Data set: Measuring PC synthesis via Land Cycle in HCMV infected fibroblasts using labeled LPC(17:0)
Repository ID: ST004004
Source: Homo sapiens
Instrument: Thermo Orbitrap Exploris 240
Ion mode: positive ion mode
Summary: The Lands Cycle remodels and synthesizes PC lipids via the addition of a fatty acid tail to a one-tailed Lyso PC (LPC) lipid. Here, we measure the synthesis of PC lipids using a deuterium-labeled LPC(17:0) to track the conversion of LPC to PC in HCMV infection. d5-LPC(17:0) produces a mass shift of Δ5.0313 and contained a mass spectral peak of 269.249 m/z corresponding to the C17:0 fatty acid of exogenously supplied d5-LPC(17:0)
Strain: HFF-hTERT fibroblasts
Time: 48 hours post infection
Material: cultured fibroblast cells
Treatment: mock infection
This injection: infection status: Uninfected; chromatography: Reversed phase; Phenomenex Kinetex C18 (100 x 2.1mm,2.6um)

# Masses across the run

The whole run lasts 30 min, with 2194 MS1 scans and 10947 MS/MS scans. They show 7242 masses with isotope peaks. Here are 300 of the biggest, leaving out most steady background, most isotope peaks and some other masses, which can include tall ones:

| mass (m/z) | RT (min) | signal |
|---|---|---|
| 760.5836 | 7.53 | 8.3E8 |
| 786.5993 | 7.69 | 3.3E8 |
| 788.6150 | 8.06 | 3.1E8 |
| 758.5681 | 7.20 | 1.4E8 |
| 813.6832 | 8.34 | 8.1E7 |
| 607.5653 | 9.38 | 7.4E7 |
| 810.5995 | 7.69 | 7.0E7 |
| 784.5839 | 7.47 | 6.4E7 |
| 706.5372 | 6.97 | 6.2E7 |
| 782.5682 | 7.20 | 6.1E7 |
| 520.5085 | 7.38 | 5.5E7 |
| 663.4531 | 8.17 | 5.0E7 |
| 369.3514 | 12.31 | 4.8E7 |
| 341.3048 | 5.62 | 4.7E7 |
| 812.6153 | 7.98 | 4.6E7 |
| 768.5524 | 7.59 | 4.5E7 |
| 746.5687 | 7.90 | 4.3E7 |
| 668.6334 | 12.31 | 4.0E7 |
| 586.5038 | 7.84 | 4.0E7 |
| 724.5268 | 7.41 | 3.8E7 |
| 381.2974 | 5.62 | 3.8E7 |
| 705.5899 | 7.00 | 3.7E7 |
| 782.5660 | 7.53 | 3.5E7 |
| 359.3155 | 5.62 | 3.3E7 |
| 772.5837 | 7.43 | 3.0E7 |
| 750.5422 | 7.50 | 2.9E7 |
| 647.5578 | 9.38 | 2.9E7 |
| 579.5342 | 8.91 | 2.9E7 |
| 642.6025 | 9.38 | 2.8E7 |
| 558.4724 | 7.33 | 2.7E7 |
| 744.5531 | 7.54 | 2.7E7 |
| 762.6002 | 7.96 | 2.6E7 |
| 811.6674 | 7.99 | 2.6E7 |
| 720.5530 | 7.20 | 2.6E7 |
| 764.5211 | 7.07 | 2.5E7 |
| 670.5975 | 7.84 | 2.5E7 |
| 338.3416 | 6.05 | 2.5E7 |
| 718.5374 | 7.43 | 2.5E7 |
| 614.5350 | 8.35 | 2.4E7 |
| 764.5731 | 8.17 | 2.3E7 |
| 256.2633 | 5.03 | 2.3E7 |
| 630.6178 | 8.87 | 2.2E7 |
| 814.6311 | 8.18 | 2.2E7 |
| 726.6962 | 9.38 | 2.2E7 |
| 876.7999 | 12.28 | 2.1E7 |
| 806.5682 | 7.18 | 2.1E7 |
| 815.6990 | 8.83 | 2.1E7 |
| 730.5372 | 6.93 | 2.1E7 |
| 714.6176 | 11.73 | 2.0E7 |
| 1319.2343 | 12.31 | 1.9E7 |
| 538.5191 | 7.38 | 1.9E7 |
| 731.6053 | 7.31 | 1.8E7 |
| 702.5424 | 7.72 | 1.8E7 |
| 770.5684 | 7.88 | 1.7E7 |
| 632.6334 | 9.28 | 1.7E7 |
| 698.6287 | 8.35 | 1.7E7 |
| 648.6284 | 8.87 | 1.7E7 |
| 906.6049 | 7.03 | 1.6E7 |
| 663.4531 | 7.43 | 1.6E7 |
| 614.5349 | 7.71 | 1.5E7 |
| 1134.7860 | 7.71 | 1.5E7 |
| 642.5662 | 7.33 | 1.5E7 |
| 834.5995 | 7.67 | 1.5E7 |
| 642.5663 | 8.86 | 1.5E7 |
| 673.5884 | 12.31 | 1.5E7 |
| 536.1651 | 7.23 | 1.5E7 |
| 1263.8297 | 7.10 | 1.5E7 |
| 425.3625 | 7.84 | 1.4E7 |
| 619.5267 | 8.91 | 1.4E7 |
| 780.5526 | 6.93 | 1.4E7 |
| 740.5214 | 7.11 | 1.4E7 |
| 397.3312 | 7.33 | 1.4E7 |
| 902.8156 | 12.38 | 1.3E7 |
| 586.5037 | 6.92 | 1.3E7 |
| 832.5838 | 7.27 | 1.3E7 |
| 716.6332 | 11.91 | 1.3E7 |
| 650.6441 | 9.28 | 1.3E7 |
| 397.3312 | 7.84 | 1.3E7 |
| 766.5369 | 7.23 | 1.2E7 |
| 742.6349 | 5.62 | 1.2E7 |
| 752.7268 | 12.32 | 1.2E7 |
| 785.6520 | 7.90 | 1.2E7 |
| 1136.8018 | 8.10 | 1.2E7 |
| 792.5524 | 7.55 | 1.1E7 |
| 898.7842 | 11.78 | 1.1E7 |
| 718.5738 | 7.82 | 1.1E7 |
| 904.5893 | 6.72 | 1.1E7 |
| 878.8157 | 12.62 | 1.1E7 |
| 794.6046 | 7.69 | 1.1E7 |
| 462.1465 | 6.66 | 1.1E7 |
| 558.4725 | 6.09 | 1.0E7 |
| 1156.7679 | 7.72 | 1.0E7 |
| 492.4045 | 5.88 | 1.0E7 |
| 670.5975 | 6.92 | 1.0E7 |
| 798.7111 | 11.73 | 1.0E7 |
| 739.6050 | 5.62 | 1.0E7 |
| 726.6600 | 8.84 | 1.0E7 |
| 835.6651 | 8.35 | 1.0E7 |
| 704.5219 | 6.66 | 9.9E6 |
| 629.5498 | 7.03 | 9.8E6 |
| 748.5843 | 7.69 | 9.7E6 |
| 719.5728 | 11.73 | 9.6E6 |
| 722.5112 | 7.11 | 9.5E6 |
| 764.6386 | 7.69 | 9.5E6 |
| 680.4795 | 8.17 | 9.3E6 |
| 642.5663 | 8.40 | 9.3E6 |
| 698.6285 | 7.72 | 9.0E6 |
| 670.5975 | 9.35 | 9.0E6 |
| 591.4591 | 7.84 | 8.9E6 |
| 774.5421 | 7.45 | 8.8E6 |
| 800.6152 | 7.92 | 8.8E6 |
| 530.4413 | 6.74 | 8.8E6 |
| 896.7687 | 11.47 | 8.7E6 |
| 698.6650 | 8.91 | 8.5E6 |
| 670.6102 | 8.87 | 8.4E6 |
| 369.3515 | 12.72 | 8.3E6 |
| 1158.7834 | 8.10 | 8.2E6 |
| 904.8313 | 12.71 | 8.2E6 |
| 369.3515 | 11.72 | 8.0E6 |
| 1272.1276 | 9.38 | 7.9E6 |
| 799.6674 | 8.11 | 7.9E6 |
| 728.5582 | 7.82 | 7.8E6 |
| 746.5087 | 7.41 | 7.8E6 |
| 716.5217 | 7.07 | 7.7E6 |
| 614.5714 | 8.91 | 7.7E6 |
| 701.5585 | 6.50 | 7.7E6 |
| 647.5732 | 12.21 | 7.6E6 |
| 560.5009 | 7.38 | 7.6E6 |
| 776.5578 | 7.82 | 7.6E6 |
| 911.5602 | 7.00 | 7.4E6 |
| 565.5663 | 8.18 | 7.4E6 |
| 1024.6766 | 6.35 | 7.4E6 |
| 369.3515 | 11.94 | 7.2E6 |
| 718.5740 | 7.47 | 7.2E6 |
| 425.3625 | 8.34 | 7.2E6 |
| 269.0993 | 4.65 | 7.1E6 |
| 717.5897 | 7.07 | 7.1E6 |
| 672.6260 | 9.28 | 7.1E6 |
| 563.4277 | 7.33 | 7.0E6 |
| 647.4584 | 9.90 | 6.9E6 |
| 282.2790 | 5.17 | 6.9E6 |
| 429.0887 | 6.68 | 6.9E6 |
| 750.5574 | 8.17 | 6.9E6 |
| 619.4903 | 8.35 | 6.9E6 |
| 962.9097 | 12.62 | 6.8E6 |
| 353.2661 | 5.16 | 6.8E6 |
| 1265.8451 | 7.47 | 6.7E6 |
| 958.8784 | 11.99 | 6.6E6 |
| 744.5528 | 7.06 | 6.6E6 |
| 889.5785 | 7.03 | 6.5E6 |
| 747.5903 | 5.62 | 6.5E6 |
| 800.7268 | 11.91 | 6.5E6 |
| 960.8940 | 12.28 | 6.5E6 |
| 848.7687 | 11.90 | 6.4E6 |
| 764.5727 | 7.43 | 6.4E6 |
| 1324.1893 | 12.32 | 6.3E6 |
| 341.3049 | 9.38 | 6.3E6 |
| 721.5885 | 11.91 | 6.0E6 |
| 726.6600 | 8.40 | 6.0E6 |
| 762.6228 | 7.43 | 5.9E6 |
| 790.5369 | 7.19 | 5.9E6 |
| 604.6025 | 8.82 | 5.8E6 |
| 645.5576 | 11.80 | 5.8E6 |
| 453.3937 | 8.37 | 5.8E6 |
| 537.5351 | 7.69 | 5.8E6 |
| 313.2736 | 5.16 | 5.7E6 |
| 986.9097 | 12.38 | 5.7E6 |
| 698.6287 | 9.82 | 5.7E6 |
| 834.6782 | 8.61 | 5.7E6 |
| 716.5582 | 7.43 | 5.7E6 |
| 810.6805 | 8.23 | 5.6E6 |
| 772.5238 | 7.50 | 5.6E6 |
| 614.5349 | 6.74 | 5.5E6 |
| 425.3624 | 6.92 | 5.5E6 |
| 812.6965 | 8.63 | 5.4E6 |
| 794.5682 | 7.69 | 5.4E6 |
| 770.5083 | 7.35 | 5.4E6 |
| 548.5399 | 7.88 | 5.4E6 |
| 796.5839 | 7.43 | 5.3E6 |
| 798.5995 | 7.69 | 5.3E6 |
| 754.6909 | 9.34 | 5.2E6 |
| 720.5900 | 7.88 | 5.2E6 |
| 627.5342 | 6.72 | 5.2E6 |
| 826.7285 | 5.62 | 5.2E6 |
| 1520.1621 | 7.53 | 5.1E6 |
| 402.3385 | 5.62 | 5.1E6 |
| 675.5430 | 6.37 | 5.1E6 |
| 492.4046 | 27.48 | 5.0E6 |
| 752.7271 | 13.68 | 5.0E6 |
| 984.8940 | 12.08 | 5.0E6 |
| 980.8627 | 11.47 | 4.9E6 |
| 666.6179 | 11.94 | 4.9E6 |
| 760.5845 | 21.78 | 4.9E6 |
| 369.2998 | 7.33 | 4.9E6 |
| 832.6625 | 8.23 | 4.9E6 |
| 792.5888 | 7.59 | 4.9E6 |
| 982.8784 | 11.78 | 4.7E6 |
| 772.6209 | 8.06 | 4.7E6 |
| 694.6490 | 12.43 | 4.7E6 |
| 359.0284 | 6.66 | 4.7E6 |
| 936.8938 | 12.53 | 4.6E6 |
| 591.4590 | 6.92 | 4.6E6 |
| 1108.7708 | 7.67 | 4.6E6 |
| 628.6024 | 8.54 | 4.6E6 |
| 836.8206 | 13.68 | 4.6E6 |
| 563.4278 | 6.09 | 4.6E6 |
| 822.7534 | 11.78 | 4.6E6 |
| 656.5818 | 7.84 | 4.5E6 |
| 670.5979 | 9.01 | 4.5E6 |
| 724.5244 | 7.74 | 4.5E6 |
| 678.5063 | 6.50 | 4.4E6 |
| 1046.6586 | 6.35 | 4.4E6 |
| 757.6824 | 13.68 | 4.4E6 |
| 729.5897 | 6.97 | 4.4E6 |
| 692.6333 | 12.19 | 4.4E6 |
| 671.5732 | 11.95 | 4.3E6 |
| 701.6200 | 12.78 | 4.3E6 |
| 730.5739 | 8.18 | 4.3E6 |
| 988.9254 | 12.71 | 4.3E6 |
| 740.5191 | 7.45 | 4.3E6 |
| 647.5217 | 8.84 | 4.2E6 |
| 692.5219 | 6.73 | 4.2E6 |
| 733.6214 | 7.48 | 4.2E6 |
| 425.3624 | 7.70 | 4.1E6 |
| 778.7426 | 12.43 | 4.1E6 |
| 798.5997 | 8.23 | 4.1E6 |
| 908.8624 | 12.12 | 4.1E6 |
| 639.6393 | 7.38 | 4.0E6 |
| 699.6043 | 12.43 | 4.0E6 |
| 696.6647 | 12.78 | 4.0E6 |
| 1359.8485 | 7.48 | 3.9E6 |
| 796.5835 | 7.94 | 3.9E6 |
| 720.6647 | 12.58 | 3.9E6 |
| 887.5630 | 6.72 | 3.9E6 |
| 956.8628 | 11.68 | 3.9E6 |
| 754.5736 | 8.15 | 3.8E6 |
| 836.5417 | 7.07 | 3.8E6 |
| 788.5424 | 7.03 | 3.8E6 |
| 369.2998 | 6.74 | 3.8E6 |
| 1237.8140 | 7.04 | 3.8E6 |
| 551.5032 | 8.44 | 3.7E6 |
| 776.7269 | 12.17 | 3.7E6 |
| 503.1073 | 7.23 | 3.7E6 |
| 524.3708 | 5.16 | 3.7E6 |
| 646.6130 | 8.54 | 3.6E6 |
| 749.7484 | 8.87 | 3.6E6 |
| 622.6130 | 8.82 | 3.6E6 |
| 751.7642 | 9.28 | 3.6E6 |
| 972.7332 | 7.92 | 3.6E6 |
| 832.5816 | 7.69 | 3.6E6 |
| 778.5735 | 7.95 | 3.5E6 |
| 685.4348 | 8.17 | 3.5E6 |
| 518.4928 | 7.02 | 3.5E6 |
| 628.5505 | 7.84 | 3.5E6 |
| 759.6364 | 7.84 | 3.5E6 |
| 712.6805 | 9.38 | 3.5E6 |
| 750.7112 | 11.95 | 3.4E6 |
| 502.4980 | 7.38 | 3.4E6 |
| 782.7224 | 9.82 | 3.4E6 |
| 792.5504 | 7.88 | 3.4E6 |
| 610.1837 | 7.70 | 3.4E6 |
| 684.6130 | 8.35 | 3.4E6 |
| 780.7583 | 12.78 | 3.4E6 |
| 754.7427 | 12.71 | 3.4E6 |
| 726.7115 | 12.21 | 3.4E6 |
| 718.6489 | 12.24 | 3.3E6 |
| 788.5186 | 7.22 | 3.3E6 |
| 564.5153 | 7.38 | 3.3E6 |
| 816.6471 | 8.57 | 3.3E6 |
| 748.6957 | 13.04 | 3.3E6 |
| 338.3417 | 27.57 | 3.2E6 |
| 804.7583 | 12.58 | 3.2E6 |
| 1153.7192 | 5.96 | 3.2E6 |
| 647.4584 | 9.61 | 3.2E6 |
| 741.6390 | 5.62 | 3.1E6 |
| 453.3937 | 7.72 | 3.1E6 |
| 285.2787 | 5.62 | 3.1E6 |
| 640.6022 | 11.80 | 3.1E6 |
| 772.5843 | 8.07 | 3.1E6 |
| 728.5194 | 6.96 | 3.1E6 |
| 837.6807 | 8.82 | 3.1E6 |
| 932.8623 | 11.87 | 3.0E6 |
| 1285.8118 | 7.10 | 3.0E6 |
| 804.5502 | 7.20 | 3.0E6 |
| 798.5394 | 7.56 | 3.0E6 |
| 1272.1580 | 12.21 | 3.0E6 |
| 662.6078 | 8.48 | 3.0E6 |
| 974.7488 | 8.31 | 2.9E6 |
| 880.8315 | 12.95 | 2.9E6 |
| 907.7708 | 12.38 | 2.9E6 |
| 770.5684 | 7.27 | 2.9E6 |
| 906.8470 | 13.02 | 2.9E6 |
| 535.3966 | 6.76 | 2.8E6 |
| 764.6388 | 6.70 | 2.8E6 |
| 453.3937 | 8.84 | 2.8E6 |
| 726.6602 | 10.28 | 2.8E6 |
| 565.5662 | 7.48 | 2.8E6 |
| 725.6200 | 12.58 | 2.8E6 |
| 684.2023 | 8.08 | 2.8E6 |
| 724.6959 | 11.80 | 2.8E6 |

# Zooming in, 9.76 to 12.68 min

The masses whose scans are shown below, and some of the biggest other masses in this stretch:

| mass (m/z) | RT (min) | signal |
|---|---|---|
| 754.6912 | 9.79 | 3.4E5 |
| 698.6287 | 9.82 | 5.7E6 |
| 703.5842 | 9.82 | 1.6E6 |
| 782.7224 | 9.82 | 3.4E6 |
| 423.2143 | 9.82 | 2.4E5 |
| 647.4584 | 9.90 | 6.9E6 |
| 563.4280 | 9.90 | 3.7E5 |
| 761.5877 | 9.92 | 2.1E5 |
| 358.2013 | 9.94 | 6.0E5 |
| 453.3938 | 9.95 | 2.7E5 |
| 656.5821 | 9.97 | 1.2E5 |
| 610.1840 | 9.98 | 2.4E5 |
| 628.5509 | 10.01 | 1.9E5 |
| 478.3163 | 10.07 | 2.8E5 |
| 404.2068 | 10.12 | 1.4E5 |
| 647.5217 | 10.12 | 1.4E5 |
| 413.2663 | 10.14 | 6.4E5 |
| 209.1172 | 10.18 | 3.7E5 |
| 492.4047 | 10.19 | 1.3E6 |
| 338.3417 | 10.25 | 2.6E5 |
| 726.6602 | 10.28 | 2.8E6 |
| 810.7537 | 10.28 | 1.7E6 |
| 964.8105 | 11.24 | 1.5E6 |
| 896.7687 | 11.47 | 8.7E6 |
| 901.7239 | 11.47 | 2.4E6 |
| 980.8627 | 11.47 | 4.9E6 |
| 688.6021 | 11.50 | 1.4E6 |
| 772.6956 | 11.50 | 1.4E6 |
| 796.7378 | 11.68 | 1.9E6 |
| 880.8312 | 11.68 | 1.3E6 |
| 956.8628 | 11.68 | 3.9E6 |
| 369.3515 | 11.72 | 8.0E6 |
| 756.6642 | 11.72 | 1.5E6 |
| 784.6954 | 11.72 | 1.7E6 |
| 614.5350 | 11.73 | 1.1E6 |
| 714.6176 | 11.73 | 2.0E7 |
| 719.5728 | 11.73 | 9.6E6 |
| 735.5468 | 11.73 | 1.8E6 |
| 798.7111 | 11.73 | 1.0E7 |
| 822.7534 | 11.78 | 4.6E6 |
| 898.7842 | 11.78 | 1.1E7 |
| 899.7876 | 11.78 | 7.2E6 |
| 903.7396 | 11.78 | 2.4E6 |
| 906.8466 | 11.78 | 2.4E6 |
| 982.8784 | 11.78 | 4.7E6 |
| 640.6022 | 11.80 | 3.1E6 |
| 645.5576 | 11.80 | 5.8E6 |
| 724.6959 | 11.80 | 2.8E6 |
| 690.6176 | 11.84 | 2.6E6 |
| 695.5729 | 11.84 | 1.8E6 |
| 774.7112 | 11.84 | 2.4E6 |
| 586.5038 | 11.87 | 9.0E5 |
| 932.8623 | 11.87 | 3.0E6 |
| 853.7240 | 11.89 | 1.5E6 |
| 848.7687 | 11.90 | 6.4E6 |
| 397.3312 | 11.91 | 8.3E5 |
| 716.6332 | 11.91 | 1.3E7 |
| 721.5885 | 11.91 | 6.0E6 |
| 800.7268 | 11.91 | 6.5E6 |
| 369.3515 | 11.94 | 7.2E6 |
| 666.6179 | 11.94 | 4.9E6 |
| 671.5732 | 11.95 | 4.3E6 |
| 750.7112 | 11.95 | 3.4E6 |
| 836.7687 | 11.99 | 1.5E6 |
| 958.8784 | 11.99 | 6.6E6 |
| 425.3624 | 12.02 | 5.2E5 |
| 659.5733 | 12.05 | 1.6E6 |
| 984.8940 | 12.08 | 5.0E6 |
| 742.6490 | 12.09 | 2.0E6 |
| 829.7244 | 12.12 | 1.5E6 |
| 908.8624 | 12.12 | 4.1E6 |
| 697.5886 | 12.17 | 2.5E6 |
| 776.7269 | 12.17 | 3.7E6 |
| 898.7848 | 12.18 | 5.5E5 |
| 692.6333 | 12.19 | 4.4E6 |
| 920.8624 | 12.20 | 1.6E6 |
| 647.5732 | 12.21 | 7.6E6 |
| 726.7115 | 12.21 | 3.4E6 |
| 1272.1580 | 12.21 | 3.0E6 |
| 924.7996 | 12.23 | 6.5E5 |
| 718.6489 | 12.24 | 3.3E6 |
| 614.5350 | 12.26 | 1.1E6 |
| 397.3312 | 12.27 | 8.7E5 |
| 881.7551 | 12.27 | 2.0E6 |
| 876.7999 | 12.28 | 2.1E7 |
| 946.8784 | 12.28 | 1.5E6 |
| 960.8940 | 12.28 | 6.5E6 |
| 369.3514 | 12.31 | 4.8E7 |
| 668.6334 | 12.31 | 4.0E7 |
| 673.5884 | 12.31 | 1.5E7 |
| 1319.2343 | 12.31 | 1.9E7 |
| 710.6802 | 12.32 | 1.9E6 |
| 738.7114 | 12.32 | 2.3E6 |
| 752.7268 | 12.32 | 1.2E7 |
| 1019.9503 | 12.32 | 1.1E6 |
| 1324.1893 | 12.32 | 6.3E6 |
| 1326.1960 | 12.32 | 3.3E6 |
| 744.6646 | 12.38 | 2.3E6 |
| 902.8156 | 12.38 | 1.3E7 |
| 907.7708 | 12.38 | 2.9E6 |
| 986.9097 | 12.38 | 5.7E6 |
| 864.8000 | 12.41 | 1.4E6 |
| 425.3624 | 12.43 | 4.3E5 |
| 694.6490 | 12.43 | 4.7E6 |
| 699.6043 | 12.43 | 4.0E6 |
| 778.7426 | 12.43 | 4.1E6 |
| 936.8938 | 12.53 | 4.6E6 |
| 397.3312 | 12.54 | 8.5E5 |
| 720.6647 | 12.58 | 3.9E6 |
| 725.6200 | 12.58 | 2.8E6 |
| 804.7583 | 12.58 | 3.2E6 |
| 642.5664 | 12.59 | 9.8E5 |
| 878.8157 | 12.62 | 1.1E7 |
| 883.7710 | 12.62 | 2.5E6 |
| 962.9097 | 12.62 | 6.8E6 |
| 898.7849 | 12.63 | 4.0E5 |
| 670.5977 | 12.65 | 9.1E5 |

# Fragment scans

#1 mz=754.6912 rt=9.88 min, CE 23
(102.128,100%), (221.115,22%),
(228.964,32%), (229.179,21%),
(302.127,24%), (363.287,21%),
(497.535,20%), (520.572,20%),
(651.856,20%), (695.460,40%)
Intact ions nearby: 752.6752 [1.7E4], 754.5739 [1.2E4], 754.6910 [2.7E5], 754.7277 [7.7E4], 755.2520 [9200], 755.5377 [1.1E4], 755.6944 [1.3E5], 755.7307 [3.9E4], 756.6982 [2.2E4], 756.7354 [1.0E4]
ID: Tentative composition C46H92NO6+.

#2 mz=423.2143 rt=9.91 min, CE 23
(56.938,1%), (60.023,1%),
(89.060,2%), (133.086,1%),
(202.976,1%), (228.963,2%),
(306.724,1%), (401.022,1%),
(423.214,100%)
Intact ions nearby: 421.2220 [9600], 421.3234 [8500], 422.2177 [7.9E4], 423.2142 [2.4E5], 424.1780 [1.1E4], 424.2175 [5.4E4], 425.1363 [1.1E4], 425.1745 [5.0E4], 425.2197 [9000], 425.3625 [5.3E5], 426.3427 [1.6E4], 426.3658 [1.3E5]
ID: Tentative composition C24H32NaO5+. Another ion of the same compound would help confirm this.

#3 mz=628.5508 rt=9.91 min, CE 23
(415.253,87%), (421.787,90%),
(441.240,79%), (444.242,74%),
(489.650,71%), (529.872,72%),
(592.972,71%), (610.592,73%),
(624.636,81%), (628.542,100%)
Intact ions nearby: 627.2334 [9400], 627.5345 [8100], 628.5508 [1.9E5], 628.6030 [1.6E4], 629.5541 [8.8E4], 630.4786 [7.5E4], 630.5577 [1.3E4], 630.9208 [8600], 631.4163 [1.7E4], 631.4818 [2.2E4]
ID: Likely inorganic or metal-containing ion.

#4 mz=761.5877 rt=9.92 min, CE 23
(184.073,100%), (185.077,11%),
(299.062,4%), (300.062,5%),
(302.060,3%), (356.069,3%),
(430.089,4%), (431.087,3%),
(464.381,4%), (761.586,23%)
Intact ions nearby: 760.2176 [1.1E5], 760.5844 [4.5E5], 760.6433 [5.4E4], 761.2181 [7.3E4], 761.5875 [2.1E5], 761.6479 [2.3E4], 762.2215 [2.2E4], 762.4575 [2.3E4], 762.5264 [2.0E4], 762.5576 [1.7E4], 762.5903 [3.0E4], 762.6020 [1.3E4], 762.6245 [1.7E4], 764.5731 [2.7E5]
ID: [M+H]+ of PC 34:1, C42H82NO8P. What was isolated is the M+1 isotope of that ion.

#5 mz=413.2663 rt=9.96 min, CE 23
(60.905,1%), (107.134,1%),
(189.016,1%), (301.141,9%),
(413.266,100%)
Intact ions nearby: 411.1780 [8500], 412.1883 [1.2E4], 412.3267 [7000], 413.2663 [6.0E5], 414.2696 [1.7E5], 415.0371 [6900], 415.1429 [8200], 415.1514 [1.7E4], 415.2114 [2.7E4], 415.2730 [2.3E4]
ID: [M+Na]+ of C24H38O4; a weak lead is Dioctyl Phthalate, CCCCCCCCOC(=O)c1ccccc1C(=O)OCCCCCCCC or something close to it. Likely class: Benzene and substituted derivatives.
Peak assignments: m/z 189.016 C8H6NaO4+; m/z 301.141 C16H22NaO4+; m/z 413.266 C24H38NaO4+ (precursor)
Candidates for C24H38O4 [M+Na]+, with the chance of each: Dioctyl Phthalate, CCCCCCCCOC(=O)c1ccccc1C(=O)OCCCCCCCC 0.48; Diisooctyl phthalate, CC(C)CCCCCOC(=O)c1ccccc1C(=O)OCCCCCC(C)C 0.18; CCCCCCC(C)OC(=O)c1ccccc1C(=O)OC(C)CCCCCC 0.04; other 0.30

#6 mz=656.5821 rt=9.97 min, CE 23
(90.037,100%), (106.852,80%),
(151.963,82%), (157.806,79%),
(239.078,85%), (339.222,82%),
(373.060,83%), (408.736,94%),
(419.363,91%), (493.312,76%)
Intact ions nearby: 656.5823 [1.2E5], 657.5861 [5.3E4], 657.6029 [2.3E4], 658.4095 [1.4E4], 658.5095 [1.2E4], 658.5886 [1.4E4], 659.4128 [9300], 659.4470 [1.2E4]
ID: Tentative composition C39H78NO6+. Some main peaks are unassigned, so the spectrum may be mixed.

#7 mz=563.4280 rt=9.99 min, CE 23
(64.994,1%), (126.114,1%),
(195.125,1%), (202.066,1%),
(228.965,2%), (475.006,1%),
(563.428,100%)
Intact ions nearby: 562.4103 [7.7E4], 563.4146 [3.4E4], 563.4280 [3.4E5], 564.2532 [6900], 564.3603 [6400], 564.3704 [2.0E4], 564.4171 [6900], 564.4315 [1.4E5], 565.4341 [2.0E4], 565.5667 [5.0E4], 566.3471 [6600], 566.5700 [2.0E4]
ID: Ion formula C32H60NaO6+; adduct and structure open. Another ion of the same compound would help confirm this.

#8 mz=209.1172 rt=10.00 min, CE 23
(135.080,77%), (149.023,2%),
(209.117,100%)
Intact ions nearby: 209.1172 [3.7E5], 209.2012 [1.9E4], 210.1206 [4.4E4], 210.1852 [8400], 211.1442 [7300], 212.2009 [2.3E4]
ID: Ion C12H17O3+, likely [M+H]+ of C12H16O3; structure open.
Peak assignments: m/z 135.080 C9H11O+; m/z 209.117 C12H17O3+ (precursor)

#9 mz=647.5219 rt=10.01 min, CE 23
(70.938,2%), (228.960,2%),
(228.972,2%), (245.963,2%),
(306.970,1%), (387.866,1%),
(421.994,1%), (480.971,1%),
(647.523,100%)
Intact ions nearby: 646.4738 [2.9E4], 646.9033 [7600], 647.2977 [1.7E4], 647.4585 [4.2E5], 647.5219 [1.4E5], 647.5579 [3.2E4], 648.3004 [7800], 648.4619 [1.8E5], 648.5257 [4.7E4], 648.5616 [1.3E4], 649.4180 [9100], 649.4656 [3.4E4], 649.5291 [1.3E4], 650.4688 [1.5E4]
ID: Likely inorganic or metal-containing ion. The spectrum may be mixed.

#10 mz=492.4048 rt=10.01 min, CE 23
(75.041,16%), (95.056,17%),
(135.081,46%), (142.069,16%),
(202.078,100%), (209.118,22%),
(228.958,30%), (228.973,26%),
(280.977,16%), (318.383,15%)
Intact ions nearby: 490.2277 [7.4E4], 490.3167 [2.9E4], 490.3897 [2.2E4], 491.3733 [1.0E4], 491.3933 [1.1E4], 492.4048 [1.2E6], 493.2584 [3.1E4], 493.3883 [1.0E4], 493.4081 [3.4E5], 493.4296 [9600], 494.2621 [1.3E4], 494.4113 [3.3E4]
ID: Ion formula C30H54NO4+; adduct and structure open. A better scan would help confirm this.

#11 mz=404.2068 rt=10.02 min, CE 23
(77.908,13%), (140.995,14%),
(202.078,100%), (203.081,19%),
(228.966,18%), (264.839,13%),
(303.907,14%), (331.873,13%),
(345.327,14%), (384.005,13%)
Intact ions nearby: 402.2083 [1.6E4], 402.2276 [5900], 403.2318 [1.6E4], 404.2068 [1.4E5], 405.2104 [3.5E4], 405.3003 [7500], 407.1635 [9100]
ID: Tentative composition C22H30NO6+. A better scan would help confirm this. Some main peaks are unassigned, so the spectrum may be mixed.

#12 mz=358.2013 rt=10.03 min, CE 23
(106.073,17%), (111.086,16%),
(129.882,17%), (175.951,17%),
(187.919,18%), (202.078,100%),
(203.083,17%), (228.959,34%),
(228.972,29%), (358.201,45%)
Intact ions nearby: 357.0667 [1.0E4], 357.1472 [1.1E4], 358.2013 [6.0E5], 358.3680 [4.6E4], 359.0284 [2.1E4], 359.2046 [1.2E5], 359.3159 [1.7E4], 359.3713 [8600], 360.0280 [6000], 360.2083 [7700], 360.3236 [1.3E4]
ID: Ion formula C21H28NO4+; adduct and structure open. A better scan would help confirm this.

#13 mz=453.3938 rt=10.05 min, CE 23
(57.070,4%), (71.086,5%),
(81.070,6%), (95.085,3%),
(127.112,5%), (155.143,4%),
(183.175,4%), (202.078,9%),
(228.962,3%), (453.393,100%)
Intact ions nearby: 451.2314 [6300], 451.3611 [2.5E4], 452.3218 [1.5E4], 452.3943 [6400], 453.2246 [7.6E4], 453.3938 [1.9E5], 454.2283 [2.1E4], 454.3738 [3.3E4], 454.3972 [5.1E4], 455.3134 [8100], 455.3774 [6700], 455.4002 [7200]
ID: Ion formula C28H53O4+; adduct and structure open.
Peak assignments: m/z 57.070 C4H9+; m/z 71.086 C5H11+; m/z 81.070 C6H9+; m/z 95.085 C7H11+; m/z 127.112 C8H15O+; m/z 155.143 C10H19O+; m/z 183.175 C12H23O+; m/z 453.393 C28H53O4+ (precursor)

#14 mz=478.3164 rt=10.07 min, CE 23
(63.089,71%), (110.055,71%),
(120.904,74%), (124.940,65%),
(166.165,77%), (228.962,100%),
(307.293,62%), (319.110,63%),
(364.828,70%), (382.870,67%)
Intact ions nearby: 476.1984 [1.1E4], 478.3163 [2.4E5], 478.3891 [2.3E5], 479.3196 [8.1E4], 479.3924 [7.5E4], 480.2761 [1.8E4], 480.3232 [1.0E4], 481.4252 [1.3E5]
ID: Tentative composition C27H44NO6+. A better scan would help confirm this. Some main peaks are unassigned, so the spectrum may be mixed.

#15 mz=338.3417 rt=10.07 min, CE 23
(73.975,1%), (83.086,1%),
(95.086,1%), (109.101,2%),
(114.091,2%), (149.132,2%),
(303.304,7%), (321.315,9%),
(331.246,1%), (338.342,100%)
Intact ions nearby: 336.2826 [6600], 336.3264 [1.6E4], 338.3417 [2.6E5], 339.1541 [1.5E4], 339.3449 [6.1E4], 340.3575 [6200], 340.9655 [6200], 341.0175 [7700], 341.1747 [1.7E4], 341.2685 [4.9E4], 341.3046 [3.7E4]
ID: Ion C22H44NO+, likely [M+H]+ of C22H43NO; structure open.
Peak assignments: m/z 83.086 C6H11+; m/z 95.086 C7H11+; m/z 109.101 C8H13+; m/z 114.091 C6H12NO+; m/z 149.132 C11H17+; m/z 303.304 C22H39+; m/z 321.315 C22H41O+; m/z 338.342 C22H44NO+ (precursor)

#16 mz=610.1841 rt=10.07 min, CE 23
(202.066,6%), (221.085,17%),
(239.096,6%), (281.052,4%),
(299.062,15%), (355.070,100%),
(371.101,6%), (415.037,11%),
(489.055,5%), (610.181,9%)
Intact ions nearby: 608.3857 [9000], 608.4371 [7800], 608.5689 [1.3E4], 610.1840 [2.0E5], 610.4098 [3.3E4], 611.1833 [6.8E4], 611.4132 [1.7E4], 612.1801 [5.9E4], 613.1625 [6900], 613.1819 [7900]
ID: Likely siloxane background ion.

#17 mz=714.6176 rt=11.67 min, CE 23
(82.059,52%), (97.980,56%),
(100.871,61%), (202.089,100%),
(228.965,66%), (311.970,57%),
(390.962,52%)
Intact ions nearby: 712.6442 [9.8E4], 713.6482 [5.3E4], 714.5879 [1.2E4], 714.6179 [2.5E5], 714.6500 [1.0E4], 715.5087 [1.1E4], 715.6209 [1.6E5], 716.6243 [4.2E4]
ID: Tentative composition C49H80NO2+. A better scan would help confirm this. Some main peaks are unassigned, so the spectrum may be mixed.

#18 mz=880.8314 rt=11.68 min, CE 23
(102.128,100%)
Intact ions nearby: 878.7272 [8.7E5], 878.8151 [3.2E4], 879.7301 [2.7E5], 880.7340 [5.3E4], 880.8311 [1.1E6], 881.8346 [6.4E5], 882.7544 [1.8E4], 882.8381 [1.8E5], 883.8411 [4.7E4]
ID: Tentative composition C55H110NO6+.

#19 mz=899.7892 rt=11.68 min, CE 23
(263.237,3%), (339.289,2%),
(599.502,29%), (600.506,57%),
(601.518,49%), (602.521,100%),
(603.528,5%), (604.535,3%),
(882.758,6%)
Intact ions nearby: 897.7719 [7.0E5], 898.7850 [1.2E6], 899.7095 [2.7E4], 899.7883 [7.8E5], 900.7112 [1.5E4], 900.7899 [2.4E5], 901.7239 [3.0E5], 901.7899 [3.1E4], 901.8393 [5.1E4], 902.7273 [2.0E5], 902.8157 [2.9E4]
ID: Ion formula C57H104NO6+; adduct and structure open. What was isolated is the M+1 isotope of that ion.

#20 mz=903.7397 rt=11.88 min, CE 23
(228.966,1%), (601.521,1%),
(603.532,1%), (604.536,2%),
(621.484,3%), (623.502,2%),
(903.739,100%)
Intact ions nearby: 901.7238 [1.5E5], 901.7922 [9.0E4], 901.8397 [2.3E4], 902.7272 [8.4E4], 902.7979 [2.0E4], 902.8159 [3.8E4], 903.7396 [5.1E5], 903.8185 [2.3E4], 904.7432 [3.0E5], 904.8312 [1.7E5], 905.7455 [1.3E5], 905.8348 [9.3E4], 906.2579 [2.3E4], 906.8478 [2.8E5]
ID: Ion C57H100NaO6+, likely [M+Na]+ of C57H100O6; structure open.
Peak assignments: m/z 603.532 C37H72NaO4+; m/z 621.484 C39H66NaO4+; m/z 903.739 C57H100NaO6+ (precursor)

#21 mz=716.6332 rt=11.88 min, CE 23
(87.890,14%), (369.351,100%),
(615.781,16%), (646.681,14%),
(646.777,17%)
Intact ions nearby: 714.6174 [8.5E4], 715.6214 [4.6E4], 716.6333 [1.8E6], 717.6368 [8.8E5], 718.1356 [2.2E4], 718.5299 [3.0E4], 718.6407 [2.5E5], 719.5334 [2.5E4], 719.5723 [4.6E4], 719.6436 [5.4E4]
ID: cholesteryl ester; CE 22:5; C49H78O2; [M+NH4]+.
Peak assignments: m/z 369.351 C27H45+

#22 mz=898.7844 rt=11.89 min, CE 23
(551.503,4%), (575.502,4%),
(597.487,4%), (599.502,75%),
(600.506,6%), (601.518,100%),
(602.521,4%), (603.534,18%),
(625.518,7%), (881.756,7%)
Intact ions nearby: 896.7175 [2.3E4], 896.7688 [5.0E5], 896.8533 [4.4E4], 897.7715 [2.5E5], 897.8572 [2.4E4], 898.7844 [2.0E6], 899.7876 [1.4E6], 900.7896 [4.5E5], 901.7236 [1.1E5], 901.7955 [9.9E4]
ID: Elutes with scan 20, and the two masses fit one molecule, C57H100O6, as [M+Na]+ there and [M+NH4]+ here. [M+NH4]+ of TG 54:5, C57H100O6 (rule-based lipid annotation).
Peak assignments: m/z 551.503 C35H67O4+; m/z 575.502 C37H67O4+; m/z 597.487 C39H65O4+; m/z 599.502 C39H67O4+; m/z 601.518 C39H69O4+; m/z 603.534 C39H71O4+; m/z 625.518 C41H69O4+

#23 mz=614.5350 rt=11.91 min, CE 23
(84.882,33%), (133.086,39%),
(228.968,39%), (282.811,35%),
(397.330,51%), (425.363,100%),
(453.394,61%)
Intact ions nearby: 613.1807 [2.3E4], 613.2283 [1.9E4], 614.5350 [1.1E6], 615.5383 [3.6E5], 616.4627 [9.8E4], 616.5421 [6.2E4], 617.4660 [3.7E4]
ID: Tentative composition C36H72NO6+.
Peak assignments: m/z 397.330 C24H45O4+; m/z 425.363 C26H49O4+; m/z 453.394 C28H53O4+

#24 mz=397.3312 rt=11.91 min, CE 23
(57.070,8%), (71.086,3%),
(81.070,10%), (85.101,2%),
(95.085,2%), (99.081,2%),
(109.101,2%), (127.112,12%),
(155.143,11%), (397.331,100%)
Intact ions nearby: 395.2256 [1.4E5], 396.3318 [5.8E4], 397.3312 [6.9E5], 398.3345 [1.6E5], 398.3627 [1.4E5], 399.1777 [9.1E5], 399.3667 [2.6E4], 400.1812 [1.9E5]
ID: Ion formula C24H45O4+; adduct and structure open. May be an in-source fragment.
Peak assignments: m/z 57.070 C4H9+; m/z 71.086 C5H11+; m/z 81.070 C6H9+; m/z 85.101 C6H13+; m/z 95.085 C7H11+; m/z 99.081 C6H11O+; m/z 109.101 C8H13+; m/z 127.112 C8H15O+; m/z 155.143 C10H19O+; m/z 397.331 C24H45O4+ (precursor)

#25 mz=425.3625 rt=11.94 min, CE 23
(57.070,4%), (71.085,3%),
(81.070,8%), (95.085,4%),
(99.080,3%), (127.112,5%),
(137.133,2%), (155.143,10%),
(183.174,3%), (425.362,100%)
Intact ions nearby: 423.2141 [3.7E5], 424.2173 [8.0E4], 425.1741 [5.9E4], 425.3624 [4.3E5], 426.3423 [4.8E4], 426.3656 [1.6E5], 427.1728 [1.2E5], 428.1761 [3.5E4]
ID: Ion formula C26H49O4+; adduct and structure open.
Peak assignments: m/z 57.070 C4H9+; m/z 71.085 C5H11+; m/z 81.070 C6H9+; m/z 95.085 C7H11+; m/z 99.080 C6H11O+; m/z 127.112 C8H15O+; m/z 137.133 C10H17+; m/z 155.143 C10H19O+; m/z 183.174 C12H23O+; m/z 425.362 C26H49O4+ (precursor)

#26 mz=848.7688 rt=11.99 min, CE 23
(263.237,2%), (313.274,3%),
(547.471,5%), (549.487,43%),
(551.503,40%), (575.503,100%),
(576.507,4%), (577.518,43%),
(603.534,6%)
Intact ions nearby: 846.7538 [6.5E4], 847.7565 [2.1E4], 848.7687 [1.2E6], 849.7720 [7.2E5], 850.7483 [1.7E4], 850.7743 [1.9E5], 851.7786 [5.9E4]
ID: [M+NH4]+ of TG 50:2, C53H98O6 (rule-based lipid annotation).
Peak assignments: m/z 547.471 C35H63O4+; m/z 549.487 C35H65O4+; m/z 551.503 C35H67O4+; m/z 575.503 C37H67O4+; m/z 577.518 C37H69O4+; m/z 603.534 C39H71O4+

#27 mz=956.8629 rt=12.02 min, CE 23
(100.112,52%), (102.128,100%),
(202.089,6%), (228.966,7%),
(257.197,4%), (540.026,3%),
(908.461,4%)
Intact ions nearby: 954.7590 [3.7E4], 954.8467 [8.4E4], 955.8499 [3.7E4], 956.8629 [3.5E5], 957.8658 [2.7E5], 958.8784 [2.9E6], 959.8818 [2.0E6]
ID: Ion formula C61H114NO6+; adduct and structure open.

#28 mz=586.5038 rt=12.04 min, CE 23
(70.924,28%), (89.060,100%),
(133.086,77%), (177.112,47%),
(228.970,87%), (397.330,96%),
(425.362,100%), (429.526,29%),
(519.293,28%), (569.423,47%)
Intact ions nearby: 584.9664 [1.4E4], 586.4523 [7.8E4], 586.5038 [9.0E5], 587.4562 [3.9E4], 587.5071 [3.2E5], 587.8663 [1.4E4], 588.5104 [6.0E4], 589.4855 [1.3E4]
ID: Ion formula C34H68NO6+; adduct and structure open.
Peak assignments: m/z 397.330 C24H45O4+; m/z 425.362 C26H49O4+

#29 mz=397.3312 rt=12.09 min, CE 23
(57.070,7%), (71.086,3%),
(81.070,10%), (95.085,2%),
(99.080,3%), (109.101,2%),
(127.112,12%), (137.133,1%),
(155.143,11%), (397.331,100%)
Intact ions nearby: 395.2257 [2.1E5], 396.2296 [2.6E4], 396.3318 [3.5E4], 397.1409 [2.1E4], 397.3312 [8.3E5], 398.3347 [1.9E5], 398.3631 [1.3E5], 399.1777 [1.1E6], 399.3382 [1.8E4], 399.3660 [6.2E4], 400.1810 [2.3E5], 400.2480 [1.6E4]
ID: Ion formula C24H45O4+; adduct and structure open. Likely class: Fatty Acyls. May be an in-source fragment.
Peak assignments: m/z 57.070 C4H9+; m/z 71.086 C5H11+; m/z 81.070 C6H9+; m/z 95.085 C7H11+; m/z 99.080 C6H11O+; m/z 109.101 C8H13+; m/z 127.112 C8H15O+; m/z 137.133 C10H17+; m/z 155.143 C10H19O+; m/z 397.331 C24H45O4+ (precursor)

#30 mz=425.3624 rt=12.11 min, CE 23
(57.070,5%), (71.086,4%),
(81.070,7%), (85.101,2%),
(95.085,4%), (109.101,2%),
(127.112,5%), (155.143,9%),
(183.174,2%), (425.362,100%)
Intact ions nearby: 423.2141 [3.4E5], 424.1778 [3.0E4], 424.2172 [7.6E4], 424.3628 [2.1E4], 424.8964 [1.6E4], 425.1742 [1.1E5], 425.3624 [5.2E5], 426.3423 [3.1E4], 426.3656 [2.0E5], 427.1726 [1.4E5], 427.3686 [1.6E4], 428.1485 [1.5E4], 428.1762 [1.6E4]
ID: Ion formula C26H49O4+; adduct and structure open. May be an in-source fragment.
Peak assignments: m/z 57.070 C4H9+; m/z 71.086 C5H11+; m/z 81.070 C6H9+; m/z 85.101 C6H13+; m/z 95.085 C7H11+; m/z 109.101 C8H13+; m/z 127.112 C8H15O+; m/z 155.143 C10H19O+; m/z 183.174 C12H23O+; m/z 425.362 C26H49O4+ (precursor)

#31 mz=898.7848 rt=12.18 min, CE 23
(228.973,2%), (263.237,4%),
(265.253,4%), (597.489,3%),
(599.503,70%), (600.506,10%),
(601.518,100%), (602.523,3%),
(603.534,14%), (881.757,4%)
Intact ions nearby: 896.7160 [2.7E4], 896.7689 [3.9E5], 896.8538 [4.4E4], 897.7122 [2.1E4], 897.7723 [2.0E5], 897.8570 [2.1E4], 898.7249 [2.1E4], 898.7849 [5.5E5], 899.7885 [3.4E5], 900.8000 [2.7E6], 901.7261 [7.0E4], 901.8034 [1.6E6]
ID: triacylglycerol; TG 54:5; C57H100O6; [M+NH4]+.
Peak assignments: m/z 263.237 C18H31O+; m/z 599.503 C39H67O4+; m/z 601.518 C39H69O4+; m/z 603.534 C39H71O4+; m/z 881.757 C57H101O6+

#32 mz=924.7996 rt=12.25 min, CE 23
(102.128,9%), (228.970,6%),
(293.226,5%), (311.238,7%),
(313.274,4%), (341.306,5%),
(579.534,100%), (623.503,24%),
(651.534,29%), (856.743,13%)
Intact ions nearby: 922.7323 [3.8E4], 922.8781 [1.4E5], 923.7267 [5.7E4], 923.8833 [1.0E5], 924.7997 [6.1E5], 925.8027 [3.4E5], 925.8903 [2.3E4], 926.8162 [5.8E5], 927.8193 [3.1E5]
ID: Level 3: TG 56:6 | C59H102O6 | [M+NH4]+.
Peak assignments: m/z 102.128 C6H16N+; m/z 293.226 C22H29+; m/z 311.238 C22H31O+; m/z 313.274 C19H37O3+; m/z 579.534 C37H71O4+; m/z 623.503 C41H67O4+; m/z 651.534 C43H71O4+

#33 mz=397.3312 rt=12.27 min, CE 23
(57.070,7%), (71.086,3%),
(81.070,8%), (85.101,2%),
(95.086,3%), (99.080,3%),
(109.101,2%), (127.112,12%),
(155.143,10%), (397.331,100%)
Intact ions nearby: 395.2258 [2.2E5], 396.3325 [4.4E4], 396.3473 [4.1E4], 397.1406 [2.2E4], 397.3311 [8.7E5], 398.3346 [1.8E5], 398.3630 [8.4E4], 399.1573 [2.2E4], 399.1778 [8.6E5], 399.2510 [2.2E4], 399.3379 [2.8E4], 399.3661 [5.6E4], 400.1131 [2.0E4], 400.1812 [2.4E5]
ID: Ion formula C24H45O4+; adduct and structure open. May be an in-source fragment.
Peak assignments: m/z 57.070 C4H9+; m/z 71.086 C5H11+; m/z 81.070 C6H9+; m/z 85.101 C6H13+; m/z 95.086 C7H11+; m/z 99.080 C6H11O+; m/z 109.101 C8H13+; m/z 127.112 C8H15O+; m/z 155.143 C10H19O+; m/z 397.331 C24H45O4+ (precursor)

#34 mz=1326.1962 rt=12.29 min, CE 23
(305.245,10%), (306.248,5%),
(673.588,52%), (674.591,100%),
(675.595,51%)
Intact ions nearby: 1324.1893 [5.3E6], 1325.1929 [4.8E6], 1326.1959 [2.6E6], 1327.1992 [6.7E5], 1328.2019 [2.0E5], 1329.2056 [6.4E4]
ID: Tentative composition C90H156NaO4+. What was isolated is the M+2 isotope of that ion.

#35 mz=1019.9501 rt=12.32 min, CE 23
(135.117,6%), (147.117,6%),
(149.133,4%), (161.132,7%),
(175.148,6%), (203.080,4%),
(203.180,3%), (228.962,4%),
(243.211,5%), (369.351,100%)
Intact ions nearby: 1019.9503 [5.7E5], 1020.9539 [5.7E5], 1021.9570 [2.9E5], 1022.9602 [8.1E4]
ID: Unassigned.

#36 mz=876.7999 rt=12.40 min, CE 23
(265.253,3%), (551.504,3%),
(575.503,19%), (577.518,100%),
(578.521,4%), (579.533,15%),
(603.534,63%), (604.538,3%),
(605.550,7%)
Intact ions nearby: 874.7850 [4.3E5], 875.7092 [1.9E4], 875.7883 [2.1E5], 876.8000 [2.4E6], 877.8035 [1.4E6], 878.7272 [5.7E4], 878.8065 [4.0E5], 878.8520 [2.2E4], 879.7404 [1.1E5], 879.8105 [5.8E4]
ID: [M+NH4]+ of TG 52:2, C55H102O6 (rule-based lipid annotation).
Peak assignments: m/z 575.503 C37H67O4+; m/z 577.518 C37H69O4+; m/z 579.533 C37H71O4+; m/z 603.534 C39H71O4+; m/z 605.550 C39H73O4+

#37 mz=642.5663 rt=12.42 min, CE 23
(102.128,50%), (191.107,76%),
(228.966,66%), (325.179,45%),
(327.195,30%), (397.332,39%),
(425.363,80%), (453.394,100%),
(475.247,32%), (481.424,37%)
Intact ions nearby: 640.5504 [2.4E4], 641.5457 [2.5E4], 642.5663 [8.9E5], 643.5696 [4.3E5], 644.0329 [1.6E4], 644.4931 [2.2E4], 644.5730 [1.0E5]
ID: Ion formula C38H76NO6+; adduct and structure open. Likely class: Glycerolipids.
Peak assignments: m/z 191.107 C12H15O2+; m/z 397.332 C24H45O4+; m/z 425.363 C26H49O4+; m/z 453.394 C28H53O4+; m/z 481.424 C30H57O4+

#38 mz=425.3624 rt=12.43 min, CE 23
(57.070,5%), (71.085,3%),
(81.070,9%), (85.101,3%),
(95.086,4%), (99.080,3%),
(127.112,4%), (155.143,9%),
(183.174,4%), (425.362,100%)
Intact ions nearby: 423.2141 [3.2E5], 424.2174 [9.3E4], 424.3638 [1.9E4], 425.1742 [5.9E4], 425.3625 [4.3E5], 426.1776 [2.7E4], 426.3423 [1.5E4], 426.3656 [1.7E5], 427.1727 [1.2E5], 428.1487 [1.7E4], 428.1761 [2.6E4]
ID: Ion formula C26H49O4+; adduct and structure open. May be an in-source fragment.
Peak assignments: m/z 57.070 C4H9+; m/z 71.085 C5H11+; m/z 81.070 C6H9+; m/z 85.101 C6H13+; m/z 95.086 C7H11+; m/z 99.080 C6H11O+; m/z 127.112 C8H15O+; m/z 155.143 C10H19O+; m/z 183.174 C12H23O+; m/z 425.362 C26H49O4+ (precursor)

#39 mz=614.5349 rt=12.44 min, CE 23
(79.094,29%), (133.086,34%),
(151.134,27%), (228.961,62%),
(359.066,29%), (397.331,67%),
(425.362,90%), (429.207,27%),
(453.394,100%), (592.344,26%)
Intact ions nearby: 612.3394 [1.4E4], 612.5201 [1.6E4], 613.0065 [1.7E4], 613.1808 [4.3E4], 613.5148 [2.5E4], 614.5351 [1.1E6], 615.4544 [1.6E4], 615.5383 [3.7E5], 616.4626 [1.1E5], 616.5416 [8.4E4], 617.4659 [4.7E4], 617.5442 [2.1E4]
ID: Tentative composition C36H72NO6+.
Peak assignments: m/z 397.331 C24H45O4+; m/z 425.362 C26H49O4+; m/z 453.394 C28H53O4+

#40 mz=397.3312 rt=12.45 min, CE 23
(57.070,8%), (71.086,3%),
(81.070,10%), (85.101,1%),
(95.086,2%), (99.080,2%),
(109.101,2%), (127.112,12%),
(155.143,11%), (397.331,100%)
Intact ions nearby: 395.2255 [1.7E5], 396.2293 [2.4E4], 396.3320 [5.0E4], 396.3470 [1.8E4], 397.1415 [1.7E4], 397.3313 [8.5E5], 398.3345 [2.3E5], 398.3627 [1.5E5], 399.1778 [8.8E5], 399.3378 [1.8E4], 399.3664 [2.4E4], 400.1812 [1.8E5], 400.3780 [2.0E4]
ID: Ion formula C24H45O4+; adduct and structure open. May be an in-source fragment.
Peak assignments: m/z 57.070 C4H9+; m/z 71.086 C5H11+; m/z 81.070 C6H9+; m/z 85.101 C6H13+; m/z 95.086 C7H11+; m/z 99.080 C6H11O+; m/z 109.101 C8H13+; m/z 127.112 C8H15O+; m/z 155.143 C10H19O+; m/z 397.331 C24H45O4+ (precursor)

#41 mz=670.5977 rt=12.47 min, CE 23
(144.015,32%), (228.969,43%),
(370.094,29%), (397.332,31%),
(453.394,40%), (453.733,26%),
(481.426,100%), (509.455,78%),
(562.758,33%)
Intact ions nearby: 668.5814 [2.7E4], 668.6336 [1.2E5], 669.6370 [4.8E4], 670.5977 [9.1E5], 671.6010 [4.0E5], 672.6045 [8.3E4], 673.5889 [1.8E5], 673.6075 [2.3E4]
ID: Ion C40H80NO6+, likely [M+NH4]+ of C40H76O6; structure open. Likely class: Glycerolipids.
Peak assignments: m/z 397.332 C24H45O4+; m/z 453.394 C28H53O4+; m/z 481.426 C30H57O4+; m/z 509.455 C32H61O4+

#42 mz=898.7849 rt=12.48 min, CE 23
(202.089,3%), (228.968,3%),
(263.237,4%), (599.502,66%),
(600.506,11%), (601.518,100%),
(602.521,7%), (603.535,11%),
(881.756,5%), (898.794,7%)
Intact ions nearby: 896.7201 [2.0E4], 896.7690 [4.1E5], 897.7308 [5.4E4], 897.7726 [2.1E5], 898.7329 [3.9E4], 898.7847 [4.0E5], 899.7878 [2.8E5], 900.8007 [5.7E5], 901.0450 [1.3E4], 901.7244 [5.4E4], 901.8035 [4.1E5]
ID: Ion C57H104NO6+, likely [M+NH4]+ of C57H100O6; structure open.
Peak assignments: m/z 599.502 C39H67O4+; m/z 601.518 C39H69O4+; m/z 603.535 C39H71O4+; m/z 898.794 C57H104NO6+ (precursor)

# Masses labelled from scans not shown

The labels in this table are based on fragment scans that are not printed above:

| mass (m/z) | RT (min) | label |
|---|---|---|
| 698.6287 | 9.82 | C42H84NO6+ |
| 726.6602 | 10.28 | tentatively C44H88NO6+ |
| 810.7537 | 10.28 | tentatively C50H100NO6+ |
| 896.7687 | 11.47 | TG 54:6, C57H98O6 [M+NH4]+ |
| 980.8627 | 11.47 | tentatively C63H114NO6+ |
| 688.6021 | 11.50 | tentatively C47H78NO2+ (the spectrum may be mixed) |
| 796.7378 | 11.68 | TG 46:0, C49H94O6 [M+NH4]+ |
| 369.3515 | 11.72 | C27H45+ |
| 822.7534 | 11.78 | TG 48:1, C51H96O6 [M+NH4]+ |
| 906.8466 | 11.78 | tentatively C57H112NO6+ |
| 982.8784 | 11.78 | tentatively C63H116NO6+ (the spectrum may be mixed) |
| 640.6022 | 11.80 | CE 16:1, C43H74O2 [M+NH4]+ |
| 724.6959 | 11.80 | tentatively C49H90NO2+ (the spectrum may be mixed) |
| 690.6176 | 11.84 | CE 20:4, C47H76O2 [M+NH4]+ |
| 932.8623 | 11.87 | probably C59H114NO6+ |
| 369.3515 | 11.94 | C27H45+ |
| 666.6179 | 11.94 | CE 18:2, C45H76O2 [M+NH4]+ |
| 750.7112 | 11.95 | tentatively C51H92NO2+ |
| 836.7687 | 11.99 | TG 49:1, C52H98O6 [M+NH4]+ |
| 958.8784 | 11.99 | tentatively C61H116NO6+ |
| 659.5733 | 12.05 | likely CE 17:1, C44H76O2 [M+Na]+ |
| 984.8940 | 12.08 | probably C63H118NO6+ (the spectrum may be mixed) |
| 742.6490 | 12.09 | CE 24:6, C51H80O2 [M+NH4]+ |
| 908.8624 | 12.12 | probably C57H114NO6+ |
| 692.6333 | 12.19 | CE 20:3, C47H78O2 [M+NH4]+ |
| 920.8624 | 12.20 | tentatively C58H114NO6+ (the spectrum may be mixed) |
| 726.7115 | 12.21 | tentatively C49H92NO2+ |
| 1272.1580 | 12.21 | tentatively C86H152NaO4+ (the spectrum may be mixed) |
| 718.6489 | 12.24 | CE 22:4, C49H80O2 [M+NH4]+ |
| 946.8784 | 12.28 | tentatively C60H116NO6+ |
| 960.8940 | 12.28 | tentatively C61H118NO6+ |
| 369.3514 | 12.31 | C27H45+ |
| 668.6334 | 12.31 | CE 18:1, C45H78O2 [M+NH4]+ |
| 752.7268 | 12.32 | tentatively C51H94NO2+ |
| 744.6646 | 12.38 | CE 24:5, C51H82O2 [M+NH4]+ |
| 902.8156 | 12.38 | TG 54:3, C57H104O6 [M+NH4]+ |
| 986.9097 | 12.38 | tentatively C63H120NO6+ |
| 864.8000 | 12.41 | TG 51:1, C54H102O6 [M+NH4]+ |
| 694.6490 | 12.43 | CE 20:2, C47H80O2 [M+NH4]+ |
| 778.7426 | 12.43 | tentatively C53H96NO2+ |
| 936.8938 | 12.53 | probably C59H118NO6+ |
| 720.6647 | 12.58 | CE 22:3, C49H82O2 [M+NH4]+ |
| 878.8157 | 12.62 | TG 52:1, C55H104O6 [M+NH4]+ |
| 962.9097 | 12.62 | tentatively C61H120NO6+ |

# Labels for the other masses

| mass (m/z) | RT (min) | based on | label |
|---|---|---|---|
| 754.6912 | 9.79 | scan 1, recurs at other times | tentatively C46H92NO6+ (perhaps background, or a peak's tail) |
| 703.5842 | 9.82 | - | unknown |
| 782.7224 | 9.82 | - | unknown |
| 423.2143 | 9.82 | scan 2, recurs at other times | tentatively C24H32NaO5+ (perhaps background, or a peak's tail) |
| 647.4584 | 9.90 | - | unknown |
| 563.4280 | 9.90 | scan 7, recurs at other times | probably C32H60NaO6+ (perhaps background, or a peak's tail) |
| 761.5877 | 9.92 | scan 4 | perhaps an isotope peak of C42H83NO8P+ |
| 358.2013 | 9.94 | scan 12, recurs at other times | probably C21H28NO4+ (perhaps background, or a peak's tail) |
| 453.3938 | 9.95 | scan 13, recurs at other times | C28H53O4+ (perhaps background, or a peak's tail) |
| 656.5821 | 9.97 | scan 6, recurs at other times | tentatively C39H78NO6+ (the spectrum may be mixed) (perhaps background, or a peak's tail) |
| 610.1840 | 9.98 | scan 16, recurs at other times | probably a siloxane background ion (perhaps background, or a peak's tail) |
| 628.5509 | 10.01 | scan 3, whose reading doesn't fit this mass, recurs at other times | unknown (perhaps background, or a peak's tail) |
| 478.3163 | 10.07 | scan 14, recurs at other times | tentatively C27H44NO6+ (the spectrum may be mixed) (perhaps background, or a peak's tail) |
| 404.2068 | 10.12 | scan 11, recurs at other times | tentatively C22H30NO6+ (the spectrum may be mixed) (perhaps background, or a peak's tail) |
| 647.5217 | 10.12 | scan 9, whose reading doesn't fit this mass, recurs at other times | unknown (perhaps background, or a peak's tail) |
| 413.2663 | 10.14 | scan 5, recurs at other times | tentatively Dioctyl Phthalate or an isomer, C24H38O4 [M+Na]+, usually a lab contaminant (perhaps background, or a peak's tail) |
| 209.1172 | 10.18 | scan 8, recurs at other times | probably C12H16O3 [M+H]+ (perhaps background, or a peak's tail) |
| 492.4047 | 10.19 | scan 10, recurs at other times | probably C30H54NO4+ (perhaps background, or a peak's tail) |
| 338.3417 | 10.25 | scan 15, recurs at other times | probably C22H43NO [M+H]+ (perhaps background, or a peak's tail) |
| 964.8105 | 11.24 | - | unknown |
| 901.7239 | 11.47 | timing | probably [M+Na]+ of the molecule that gives 896.7687 (TG 54:6) |
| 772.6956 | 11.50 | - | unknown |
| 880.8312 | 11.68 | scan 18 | tentatively C55H110NO6+ |
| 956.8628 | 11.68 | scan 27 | C61H114NO6+ |
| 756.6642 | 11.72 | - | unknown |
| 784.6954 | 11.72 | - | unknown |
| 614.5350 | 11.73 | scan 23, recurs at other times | tentatively C36H72NO6+ (perhaps background, or a peak's tail) |
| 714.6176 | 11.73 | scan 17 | tentatively C49H80NO2+ (the spectrum may be mixed), which with 719.5728 and 735.5468 fits [M+NH4]+ of C49H76O2 |
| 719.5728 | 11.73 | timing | probably [M+Na]+ of the molecule that gives 714.6176 (tentatively C49H76O2) |
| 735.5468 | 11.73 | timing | probably [M+K]+ of the molecule that gives 714.6176 (tentatively C49H76O2) |
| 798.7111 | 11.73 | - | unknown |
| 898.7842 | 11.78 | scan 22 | TG 54:5, C57H100O6 [M+NH4]+ |
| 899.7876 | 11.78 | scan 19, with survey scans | probably an isotope peak of 898.7842 |
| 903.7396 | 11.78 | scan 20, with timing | probably [M+Na]+ of the molecule that gives 898.7842 (TG 54:5) |
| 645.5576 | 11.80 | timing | probably [M+Na]+ of the molecule that gives 640.6022 (CE 16:1) |
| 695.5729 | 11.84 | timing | probably [M+Na]+ of the molecule that gives 690.6176 (CE 20:4) |
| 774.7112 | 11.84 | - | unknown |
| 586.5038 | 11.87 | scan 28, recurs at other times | C34H68NO6+ (perhaps background, or a peak's tail) |
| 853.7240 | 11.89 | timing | probably [M+Na]+ of the molecule that gives 848.7687 (TG 50:2) |
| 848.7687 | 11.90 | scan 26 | TG 50:2, C53H98O6 [M+NH4]+ |
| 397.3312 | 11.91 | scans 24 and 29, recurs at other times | C24H45O4+ (perhaps background, or a peak's tail) |
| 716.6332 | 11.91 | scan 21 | CE 22:5, C49H78O2 [M+NH4]+ |
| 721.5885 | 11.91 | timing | probably [M+Na]+ of the molecule that gives 716.6332 (CE 22:5) |
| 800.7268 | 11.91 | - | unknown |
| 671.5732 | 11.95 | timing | probably [M+Na]+ of the molecule that gives 666.6179 (CE 18:2) |
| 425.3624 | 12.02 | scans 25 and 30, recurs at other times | C26H49O4+ (perhaps background, or a peak's tail) |
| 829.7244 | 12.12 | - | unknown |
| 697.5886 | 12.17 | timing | probably [M+Na]+ of the molecule that gives 692.6333 (CE 20:3) |
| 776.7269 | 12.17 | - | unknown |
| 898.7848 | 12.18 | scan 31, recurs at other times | TG 54:5, C57H100O6 [M+NH4]+ (perhaps background, or a peak's tail) |
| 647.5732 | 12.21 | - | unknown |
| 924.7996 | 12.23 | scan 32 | TG 56:6, C59H102O6 [M+NH4]+ |
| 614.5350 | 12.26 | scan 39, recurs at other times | tentatively C36H72NO6+ (perhaps background, or a peak's tail) |
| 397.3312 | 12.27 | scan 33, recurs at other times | C24H45O4+ (perhaps background, or a peak's tail) |
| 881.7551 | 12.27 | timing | probably [M+Na]+ of the molecule that gives 876.7999 (TG 52:2) |
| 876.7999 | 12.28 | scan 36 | TG 52:2, C55H102O6 [M+NH4]+ |
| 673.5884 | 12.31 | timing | probably [M+Na]+ of the molecule that gives 668.6334 (CE 18:1) |
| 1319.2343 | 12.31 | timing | probably [2M+NH4]+ of the molecule that gives 668.6334 (CE 18:1) |
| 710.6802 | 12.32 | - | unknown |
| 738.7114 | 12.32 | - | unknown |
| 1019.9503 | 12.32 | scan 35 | unknown |
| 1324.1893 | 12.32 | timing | probably [2M+Na]+ of the molecule that gives 668.6334 (CE 18:1) |
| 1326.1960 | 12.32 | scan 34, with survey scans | probably an isotope peak of 1324.1893 |
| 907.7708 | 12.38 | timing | probably [M+Na]+ of the molecule that gives 902.8156 (TG 54:3) |
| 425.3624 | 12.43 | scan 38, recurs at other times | C26H49O4+ (perhaps background, or a peak's tail) |
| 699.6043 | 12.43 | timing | probably [M+Na]+ of the molecule that gives 694.6490 (CE 20:2) |
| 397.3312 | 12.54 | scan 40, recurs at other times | C24H45O4+ (perhaps background, or a peak's tail) |
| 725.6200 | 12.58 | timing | probably [M+Na]+ of the molecule that gives 720.6647 (CE 22:3) |
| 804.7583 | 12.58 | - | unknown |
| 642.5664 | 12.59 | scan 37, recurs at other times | C38H76NO6+ (perhaps background, or a peak's tail) |
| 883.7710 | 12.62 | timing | probably [M+Na]+ of the molecule that gives 878.8157 (TG 52:1) |
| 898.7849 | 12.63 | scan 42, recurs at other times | probably C57H100O6 [M+NH4]+ (perhaps background, or a peak's tail) |
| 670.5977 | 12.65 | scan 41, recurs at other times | probably C40H76O6 [M+NH4]+ (perhaps background, or a peak's tail) |

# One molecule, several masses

- At 11.47 min, 2 masses probably come from one molecule, TG 54:6 (C57H98O6): 896.7687 [M+NH4]+ and 901.7239 [M+Na]+.
- At 11.73 min, 3 masses probably come from one molecule, C49H76O2: 714.6176 [M+NH4]+, 719.5728 [M+Na]+ and 735.5468 [M+K]+.
- At 11.78 min, 2 masses probably come from one molecule, TG 54:5 (C57H100O6): 898.7842 [M+NH4]+ and 903.7396 [M+Na]+.
- At 11.80 min, 2 masses probably come from one molecule, CE 16:1 (C43H74O2): 640.6022 [M+NH4]+ and 645.5576 [M+Na]+.
- At 11.84 min, 2 masses probably come from one molecule, CE 20:4 (C47H76O2): 690.6176 [M+NH4]+ and 695.5729 [M+Na]+.
- At 11.90 min, 2 masses probably come from one molecule, TG 50:2 (C53H98O6): 848.7687 [M+NH4]+ and 853.7240 [M+Na]+.
- At 11.91 min, 2 masses probably come from one molecule, CE 22:5 (C49H78O2): 716.6332 [M+NH4]+ and 721.5885 [M+Na]+.
- At 11.94 min, 2 masses probably come from one molecule, CE 18:2 (C45H76O2): 666.6179 [M+NH4]+ and 671.5732 [M+Na]+.
- At 12.19 min, 2 masses probably come from one molecule, CE 20:3 (C47H78O2): 692.6333 [M+NH4]+ and 697.5886 [M+Na]+.
- At 12.28 min, 2 masses probably come from one molecule, TG 52:2 (C55H102O6): 876.7999 [M+NH4]+ and 881.7551 [M+Na]+.
- At 12.31 min, 4 masses probably come from one molecule, CE 18:1 (C45H78O2): 668.6334 [M+NH4]+, 673.5884 [M+Na]+, 1324.1893 [2M+Na]+ and 1319.2343 [2M+NH4]+.
- At 12.38 min, 2 masses probably come from one molecule, TG 54:3 (C57H104O6): 902.8156 [M+NH4]+ and 907.7708 [M+Na]+.
- At 12.43 min, 2 masses probably come from one molecule, CE 20:2 (C47H80O2): 694.6490 [M+NH4]+ and 699.6043 [M+Na]+.
- At 12.58 min, 2 masses probably come from one molecule, CE 22:3 (C49H82O2): 720.6647 [M+NH4]+ and 725.6200 [M+Na]+.
- At 12.62 min, 2 masses probably come from one molecule, TG 52:1 (C55H104O6): 878.8157 [M+NH4]+ and 883.7710 [M+Na]+.